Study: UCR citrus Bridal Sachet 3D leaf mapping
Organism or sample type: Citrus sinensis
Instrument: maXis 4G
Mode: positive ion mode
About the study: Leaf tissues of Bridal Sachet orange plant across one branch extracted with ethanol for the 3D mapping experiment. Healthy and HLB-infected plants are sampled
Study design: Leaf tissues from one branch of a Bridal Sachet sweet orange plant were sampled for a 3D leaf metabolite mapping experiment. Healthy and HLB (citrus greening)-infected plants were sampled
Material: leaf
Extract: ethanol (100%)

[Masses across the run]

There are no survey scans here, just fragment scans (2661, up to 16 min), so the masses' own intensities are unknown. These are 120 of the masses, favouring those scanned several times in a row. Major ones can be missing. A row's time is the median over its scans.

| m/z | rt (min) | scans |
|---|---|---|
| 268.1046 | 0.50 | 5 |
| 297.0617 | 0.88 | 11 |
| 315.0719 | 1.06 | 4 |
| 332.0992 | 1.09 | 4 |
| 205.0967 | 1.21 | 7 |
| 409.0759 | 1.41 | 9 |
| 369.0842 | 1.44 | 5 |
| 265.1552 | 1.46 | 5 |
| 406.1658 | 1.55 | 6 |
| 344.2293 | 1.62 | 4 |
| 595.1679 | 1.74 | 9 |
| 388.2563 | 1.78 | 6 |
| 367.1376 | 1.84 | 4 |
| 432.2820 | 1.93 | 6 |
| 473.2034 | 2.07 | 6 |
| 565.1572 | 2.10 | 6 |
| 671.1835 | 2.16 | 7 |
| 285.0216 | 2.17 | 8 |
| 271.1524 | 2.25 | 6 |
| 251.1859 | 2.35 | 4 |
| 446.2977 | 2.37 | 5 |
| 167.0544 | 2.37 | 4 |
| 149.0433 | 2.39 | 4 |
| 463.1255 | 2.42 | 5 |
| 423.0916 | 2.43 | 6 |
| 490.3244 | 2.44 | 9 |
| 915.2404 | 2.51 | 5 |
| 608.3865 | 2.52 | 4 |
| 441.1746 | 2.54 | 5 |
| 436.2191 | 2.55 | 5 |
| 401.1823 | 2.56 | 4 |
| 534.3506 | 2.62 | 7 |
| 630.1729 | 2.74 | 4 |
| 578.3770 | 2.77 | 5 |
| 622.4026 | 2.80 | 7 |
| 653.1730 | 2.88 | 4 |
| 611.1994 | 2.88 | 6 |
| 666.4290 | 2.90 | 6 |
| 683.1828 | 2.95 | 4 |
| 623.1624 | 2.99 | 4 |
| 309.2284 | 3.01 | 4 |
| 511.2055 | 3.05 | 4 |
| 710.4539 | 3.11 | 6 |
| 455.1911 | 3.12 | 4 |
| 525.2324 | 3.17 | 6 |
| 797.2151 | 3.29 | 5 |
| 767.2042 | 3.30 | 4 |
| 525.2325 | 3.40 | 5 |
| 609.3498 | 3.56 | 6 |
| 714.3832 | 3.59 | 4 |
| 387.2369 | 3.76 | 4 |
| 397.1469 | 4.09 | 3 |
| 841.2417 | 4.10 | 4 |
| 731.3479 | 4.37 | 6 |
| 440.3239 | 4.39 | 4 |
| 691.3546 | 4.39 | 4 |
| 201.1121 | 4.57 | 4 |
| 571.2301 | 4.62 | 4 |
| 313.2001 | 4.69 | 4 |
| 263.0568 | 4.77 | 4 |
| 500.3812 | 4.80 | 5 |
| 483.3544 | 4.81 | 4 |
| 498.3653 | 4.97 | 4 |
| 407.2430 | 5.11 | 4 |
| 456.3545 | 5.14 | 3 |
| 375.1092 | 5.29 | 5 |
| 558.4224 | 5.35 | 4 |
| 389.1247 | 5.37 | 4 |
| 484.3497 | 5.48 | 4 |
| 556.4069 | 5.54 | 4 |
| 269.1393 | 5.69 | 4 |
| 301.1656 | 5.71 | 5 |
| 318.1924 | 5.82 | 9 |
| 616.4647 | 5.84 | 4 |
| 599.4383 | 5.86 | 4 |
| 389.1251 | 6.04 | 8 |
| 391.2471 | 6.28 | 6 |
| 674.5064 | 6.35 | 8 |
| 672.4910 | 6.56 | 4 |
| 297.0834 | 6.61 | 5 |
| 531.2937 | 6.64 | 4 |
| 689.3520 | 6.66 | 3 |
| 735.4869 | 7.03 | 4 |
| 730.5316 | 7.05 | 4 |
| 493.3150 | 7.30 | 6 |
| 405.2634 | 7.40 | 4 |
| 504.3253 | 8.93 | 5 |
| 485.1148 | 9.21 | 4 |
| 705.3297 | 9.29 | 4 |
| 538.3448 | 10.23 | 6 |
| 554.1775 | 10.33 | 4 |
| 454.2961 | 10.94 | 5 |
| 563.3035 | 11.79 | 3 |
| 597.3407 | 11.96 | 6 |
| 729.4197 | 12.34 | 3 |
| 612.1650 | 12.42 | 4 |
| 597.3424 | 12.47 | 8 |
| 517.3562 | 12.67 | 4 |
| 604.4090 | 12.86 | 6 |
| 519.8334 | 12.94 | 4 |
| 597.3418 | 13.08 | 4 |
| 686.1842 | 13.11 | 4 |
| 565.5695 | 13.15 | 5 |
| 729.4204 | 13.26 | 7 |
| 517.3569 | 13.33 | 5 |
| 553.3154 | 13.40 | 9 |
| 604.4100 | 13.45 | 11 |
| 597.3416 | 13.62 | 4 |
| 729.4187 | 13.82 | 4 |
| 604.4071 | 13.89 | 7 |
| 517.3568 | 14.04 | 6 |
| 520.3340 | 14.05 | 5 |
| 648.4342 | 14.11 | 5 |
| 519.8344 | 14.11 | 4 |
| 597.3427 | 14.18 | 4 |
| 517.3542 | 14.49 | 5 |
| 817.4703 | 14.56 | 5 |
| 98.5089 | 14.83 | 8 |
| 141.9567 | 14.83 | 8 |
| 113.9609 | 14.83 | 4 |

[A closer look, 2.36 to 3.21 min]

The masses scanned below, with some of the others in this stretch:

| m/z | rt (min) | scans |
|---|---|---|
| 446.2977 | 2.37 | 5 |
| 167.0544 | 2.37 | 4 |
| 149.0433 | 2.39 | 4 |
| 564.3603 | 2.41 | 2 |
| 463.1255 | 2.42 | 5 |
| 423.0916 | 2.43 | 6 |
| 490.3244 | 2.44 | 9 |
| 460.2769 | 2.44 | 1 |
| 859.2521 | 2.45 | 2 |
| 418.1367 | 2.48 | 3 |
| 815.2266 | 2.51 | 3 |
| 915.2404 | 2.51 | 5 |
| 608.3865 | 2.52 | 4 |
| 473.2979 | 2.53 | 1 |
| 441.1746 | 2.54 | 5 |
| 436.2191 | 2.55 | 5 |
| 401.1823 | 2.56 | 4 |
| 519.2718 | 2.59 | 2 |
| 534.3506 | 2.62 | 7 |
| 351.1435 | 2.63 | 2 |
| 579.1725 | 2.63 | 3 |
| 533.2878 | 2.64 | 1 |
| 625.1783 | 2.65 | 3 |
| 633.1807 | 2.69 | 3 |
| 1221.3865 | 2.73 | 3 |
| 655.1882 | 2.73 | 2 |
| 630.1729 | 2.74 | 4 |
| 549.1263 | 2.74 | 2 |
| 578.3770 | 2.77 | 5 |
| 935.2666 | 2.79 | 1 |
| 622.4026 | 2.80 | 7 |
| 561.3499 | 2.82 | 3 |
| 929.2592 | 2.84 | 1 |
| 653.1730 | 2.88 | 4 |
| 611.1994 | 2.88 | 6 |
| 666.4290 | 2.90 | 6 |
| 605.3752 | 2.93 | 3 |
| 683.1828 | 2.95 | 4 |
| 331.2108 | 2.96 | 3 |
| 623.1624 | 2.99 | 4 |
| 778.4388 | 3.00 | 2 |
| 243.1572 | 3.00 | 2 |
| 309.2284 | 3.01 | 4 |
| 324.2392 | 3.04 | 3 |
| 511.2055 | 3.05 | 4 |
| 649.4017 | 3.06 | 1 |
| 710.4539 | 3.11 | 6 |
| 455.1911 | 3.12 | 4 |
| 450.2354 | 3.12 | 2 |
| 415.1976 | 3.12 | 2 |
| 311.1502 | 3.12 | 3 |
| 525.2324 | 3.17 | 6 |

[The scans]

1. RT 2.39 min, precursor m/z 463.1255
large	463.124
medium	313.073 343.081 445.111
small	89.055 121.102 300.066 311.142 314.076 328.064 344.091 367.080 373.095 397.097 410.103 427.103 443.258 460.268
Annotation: The ion is C22H23O11+. Confidence 0.96.
Annotated peaks:
  463.124: precursor
  445.111: C22H21O10+
  427.103: C22H19O9+
  367.080: C20H15O7+
  343.081: C18H15O7+
  313.073: C10H17O11+
  121.102: C9H13+

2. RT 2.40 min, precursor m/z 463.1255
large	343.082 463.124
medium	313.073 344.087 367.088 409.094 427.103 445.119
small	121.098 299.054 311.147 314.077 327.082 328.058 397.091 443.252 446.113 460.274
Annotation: The ion is C22H23O11+. Confidence 1.00. Class: Flavonoids.
Annotated peaks:
  463.124: precursor
  427.103: C22H19O9+
  397.091: C21H17O8+
  343.082: C18H15O7+
  327.082: C18H15O6+
  313.073: C10H17O11+
  299.054: C16H11O6+

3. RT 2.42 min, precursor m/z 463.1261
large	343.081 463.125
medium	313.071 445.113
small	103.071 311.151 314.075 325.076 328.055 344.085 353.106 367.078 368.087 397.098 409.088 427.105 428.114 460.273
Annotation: The ion is C22H23O11+. Confidence 1.00.
Annotated peaks:
  463.125: precursor
  445.113: C22H21O10+
  409.088: C22H17O8+
  367.078: C20H15O7+
  343.081: C18H15O7+
  325.076: C11H17O11+
  313.071: C17H13O6+

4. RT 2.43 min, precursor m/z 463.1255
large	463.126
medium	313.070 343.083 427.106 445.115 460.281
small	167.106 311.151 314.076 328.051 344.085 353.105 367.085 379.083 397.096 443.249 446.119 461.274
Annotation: The ion is C22H23O11+. Confidence 1.00. Class: Flavonoids.
Annotated peaks:
  463.126: precursor
  445.115: C22H21O10+
  379.083: C21H15O7+
  343.083: C18H15O7+
  313.070: C17H13O6+
  167.106: C10H15O2+

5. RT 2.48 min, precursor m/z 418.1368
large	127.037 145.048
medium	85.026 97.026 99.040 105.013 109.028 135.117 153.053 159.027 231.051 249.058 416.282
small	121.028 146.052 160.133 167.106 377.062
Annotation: C17H24NO11+; most likely C17H20O11 as [M+NH4]+. No structure assigned. Confidence 0.94.
Annotated peaks:
  249.058: C9H13O8+
  231.051: C9H11O7+
  167.106: C10H15O2+
  160.133: C8H18NO2+
  159.027: C6H7O5+
  153.053: C8H9O3+
  145.048: C6H9O4+
  135.117: C10H15+
  127.037: C6H7O3+
  121.028: C7H5O2+
  109.028: C6H5O2+
Chance of each structure for C17H20O11 [M+NH4]+:
  COC(=O)c1ccccc1OC1OC(COC(=O)CC(=O)O)C(O)C(O)C1O (in silico) (0.11)
  something else (0.89)

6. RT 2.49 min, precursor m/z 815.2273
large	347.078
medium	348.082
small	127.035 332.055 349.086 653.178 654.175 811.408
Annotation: C35H43O22+; most likely C35H42O22 as [M+H]+. No structure assigned. Confidence 0.94.
Chance of each structure for C35H42O22 [M+H]+:
  COc1cc(-c2oc3c(OC)c(O)cc(O)c3c(=O)c2OC2OC(COC(=O)CC(C)(O)CC(=O)OC3OC(CO)C(O)C(O)C3O)C(O)C(O)C2O)ccc1O (0.16)
  something else (0.84)

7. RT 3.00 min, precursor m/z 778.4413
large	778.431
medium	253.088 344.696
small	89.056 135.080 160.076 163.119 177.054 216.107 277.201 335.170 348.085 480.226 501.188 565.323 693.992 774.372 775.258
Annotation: Tentative composition C32H69NNaO18+. Another ion of the same compound would help confirm this.

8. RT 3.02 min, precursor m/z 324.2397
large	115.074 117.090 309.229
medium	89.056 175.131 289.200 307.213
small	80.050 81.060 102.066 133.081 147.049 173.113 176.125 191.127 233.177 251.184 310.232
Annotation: Mass differences fit NH3 to 307.213, H2O + NH3 to 289.200. Small ions: 80.050 C5H6N+.

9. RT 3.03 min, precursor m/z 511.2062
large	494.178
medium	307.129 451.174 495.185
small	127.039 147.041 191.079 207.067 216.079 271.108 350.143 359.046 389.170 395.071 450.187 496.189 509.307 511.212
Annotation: Mass differences fit NH3 to 494.178. Candidate ion formulas, none certain: C27H31N2O8+, score 0.43; C25H32N2NaO8+, score 0.24.

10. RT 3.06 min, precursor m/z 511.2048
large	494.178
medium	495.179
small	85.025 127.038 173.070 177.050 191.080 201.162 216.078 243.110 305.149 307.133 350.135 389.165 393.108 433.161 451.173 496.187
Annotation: Mass differences fit NH3 to 494.178. Candidate ion formulas, none certain: C22H31N4O10+, score 0.16.

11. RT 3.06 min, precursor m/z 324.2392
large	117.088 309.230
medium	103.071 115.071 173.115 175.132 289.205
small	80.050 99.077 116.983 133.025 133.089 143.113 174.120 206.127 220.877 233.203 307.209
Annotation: Tentative composition C15H34NO6+. The call may need more than this one scan. Some main peaks are unassigned, so the spectrum may be mixed.

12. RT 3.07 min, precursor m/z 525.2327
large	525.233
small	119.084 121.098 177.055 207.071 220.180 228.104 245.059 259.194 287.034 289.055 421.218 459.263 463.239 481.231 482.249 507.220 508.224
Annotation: Tentative composition C24H38NaO11+. This scan alone may not settle the call.

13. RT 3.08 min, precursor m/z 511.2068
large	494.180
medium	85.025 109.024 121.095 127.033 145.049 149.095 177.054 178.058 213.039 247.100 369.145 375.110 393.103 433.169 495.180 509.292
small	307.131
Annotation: Mass differences fit NH3 to 494.180.

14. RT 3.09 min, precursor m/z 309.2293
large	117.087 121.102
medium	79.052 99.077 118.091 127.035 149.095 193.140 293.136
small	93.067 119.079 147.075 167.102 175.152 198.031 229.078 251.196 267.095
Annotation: Tentative composition C15H33O6+. This scan alone may not settle the call. Some main peaks are unassigned, so the spectrum may be mixed.

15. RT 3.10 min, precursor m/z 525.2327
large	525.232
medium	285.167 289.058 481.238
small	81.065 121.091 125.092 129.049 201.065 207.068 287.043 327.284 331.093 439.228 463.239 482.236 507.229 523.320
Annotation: Tentative composition C24H38NaO11+. This scan alone may not settle the call.

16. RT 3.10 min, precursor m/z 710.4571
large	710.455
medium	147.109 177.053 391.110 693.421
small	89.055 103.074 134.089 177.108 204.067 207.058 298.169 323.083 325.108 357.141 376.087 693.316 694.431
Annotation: Tentative composition C31H68NO16+. This scan alone may not settle the call.

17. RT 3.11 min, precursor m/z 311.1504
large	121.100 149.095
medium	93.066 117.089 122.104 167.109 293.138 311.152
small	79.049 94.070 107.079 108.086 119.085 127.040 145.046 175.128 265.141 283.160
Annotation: C16H23O6+; most likely C16H22O6 as [M+H]+. No structure assigned. This scan alone may not settle the call. Confidence 0.71.
Annotated peaks:
  293.138: C16H21O5+
  265.141: C15H21O4+
  149.095: C10H13O+
  127.040: C6H7O3+
  121.100: C9H13+
  119.085: C9H11+

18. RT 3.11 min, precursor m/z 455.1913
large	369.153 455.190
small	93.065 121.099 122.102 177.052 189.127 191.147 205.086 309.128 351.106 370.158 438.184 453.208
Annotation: Tentative composition C20H32NaO10+. Confidence 0.69.
Annotated peaks:
  455.190: precursor
  309.128: C14H22NaO6+

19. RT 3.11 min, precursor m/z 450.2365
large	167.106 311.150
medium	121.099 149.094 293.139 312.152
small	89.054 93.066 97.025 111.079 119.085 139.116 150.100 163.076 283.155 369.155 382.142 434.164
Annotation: C20H36NO10+; most likely C20H32O10 as [M+NH4]+. No structure assigned. Some main peaks are unassigned, so the spectrum may be mixed.

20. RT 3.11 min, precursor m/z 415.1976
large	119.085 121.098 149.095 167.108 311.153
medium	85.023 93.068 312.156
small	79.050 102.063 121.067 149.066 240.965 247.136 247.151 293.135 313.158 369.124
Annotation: Comes out with scan 19, and together they fit one molecule, C20H32O10, as [M+NH4]+ there and [M+H-H2O]+ here. That would make the ion C20H31O9+.

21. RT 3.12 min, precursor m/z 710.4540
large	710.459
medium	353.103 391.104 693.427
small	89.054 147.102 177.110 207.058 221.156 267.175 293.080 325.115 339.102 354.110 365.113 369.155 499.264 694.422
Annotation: Mass differences fit NH3 to 693.427.

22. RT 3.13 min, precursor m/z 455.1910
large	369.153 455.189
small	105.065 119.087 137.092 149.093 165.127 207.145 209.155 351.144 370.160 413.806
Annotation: Elutes with scan 19, and together they fit one molecule, C20H32O10, as [M+NH4]+ there and [M+Na]+ here. The ion is then C20H32NaO10+.
Annotated peaks:
  455.189: precursor
  351.144: C18H23O7+
  149.093: C8H14NaO+

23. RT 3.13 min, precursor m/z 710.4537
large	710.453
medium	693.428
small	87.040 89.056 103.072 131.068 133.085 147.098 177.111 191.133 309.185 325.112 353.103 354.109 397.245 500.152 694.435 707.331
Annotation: Tentative composition C31H68NO16+. This scan alone may not settle the call.

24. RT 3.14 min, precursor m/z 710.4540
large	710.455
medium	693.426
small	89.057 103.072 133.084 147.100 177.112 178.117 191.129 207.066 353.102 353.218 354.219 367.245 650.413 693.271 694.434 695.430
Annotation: [M+NH4]+ of C31H64O16; a weak lead is COCCOCCOCCOCCOCCOCCOCCOCCOCCOCCOCCOCCOCCOCCOCCO or something close to it.

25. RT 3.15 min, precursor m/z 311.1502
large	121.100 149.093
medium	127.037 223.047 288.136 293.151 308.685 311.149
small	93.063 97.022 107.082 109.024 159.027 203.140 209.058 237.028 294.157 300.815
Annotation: Tentative composition C16H23O6+. This scan alone may not settle the call. Some main peaks are unassigned, so the spectrum may be mixed.

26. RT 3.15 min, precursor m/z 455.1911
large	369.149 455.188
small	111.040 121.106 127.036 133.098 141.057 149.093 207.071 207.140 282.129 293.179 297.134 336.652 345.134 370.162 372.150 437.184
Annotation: Elutes with scan 19, and together they fit one molecule, C20H32O10, as [M+NH4]+ there and [M+Na]+ here. That would make the ion C20H32NaO10+.
Annotated peaks:
  455.188: precursor
  369.149: C16H26NaO8+
  345.134: C19H21O6+
  297.134: C15H21O6+
  149.093: C8H14NaO+
  127.036: C4H8NaO3+
  111.040: C4H8NaO2+

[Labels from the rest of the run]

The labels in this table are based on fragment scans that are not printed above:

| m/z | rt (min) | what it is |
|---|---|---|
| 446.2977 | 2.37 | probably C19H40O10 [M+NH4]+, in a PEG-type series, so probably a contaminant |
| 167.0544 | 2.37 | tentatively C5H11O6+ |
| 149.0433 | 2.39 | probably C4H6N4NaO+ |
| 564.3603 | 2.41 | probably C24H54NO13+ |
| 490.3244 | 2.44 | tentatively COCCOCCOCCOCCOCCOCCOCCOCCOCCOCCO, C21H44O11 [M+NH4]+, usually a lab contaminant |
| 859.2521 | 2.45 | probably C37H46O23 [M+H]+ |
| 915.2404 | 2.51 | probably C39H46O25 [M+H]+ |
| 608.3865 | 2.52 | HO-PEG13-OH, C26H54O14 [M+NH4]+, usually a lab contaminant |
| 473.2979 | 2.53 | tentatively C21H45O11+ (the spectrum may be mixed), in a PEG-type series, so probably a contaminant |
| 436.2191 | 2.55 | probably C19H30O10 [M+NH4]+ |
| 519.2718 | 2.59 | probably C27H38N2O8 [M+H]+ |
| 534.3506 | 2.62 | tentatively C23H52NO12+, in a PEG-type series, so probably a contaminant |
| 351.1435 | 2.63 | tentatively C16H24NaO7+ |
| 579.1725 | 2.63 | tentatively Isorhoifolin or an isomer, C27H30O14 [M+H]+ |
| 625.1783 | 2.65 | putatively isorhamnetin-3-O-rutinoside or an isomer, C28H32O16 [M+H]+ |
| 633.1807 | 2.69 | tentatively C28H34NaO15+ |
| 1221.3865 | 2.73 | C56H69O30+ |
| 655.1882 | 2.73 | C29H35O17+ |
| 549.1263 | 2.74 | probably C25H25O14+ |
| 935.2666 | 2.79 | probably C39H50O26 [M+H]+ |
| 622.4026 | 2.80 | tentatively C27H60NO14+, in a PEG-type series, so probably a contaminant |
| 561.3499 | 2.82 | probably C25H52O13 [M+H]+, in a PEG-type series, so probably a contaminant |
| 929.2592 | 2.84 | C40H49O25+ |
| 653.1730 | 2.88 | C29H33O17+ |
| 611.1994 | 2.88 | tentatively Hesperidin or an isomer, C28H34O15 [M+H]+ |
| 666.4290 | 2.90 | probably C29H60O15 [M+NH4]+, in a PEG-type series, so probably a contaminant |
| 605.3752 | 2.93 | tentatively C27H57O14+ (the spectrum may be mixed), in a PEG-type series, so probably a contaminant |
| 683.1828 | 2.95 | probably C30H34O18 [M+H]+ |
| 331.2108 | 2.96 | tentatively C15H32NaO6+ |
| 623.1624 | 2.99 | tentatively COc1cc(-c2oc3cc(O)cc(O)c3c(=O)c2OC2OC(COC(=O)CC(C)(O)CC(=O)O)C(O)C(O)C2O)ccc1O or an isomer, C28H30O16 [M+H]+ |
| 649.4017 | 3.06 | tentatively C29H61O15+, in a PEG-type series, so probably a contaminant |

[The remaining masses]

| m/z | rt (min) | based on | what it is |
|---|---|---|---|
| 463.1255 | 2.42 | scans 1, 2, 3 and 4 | C22H23O11+ |
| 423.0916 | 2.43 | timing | probably [M+Na]+ of the molecule that gives 418.1367 (C17H20O11) |
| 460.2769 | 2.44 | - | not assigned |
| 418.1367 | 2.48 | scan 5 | probably C17H20O11 [M+NH4]+ |
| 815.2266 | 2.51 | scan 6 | probably C35H42O22 [M+H]+ |
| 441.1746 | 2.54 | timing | probably [M+Na]+ of the molecule that gives 436.2191 (C19H30O10) |
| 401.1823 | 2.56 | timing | probably [M+H-H2O]+ of the molecule that gives 436.2191 (C19H30O10) |
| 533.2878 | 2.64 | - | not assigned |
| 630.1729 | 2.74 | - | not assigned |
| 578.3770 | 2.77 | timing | probably [M+NH4]+ of the molecule that gives 561.3499 (C25H52O13), in a PEG-type series, so probably a contaminant |
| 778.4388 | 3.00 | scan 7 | tentatively C32H69NNaO18+ |
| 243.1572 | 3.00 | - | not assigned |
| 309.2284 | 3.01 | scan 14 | tentatively C15H33O6+ (the spectrum may be mixed) |
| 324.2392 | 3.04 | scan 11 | tentatively C15H34NO6+ (the spectrum may be mixed) |
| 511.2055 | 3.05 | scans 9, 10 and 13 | not assigned |
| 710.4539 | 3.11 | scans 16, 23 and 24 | tentatively COCCOCCOCCOCCOCCOCCOCCOCCOCCOCCOCCOCCOCCOCCOCCO or an isomer, C31H64O16 [M+NH4]+, usually a lab contaminant |
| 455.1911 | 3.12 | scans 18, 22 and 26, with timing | probably [M+Na]+ of the molecule that gives 450.2354 (C20H32O10) |
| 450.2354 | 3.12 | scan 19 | probably C20H32O10 [M+NH4]+ (the spectrum may be mixed) |
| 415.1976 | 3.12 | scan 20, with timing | probably [M+H-H2O]+ of the molecule that gives 450.2354 (C20H32O10) |
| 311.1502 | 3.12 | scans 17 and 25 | probably C16H22O6 [M+H]+ |
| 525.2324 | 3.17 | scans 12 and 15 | tentatively C24H38NaO11+ |

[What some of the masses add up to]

- At 2.48 min, 2 masses probably come from one molecule, C17H20O11: 418.1367 [M+NH4]+ and 423.0916 [M+Na]+.
- At 2.55 min, 3 masses probably come from one molecule, C19H30O10: 436.2191 [M+NH4]+, 441.1746 [M+Na]+ and 401.1823 [M+H-H2O]+.
- At 2.82 min, 2 masses probably come from one molecule, C25H52O13, in a PEG-type series, so probably a contaminant: 561.3499 [M+H]+ and 578.3770 [M+NH4]+.
- At 3.12 min, 3 masses probably come from one molecule, C20H32O10: 450.2354 [M+NH4]+, 455.1911 [M+Na]+ and 415.1976 [M+H-H2O]+.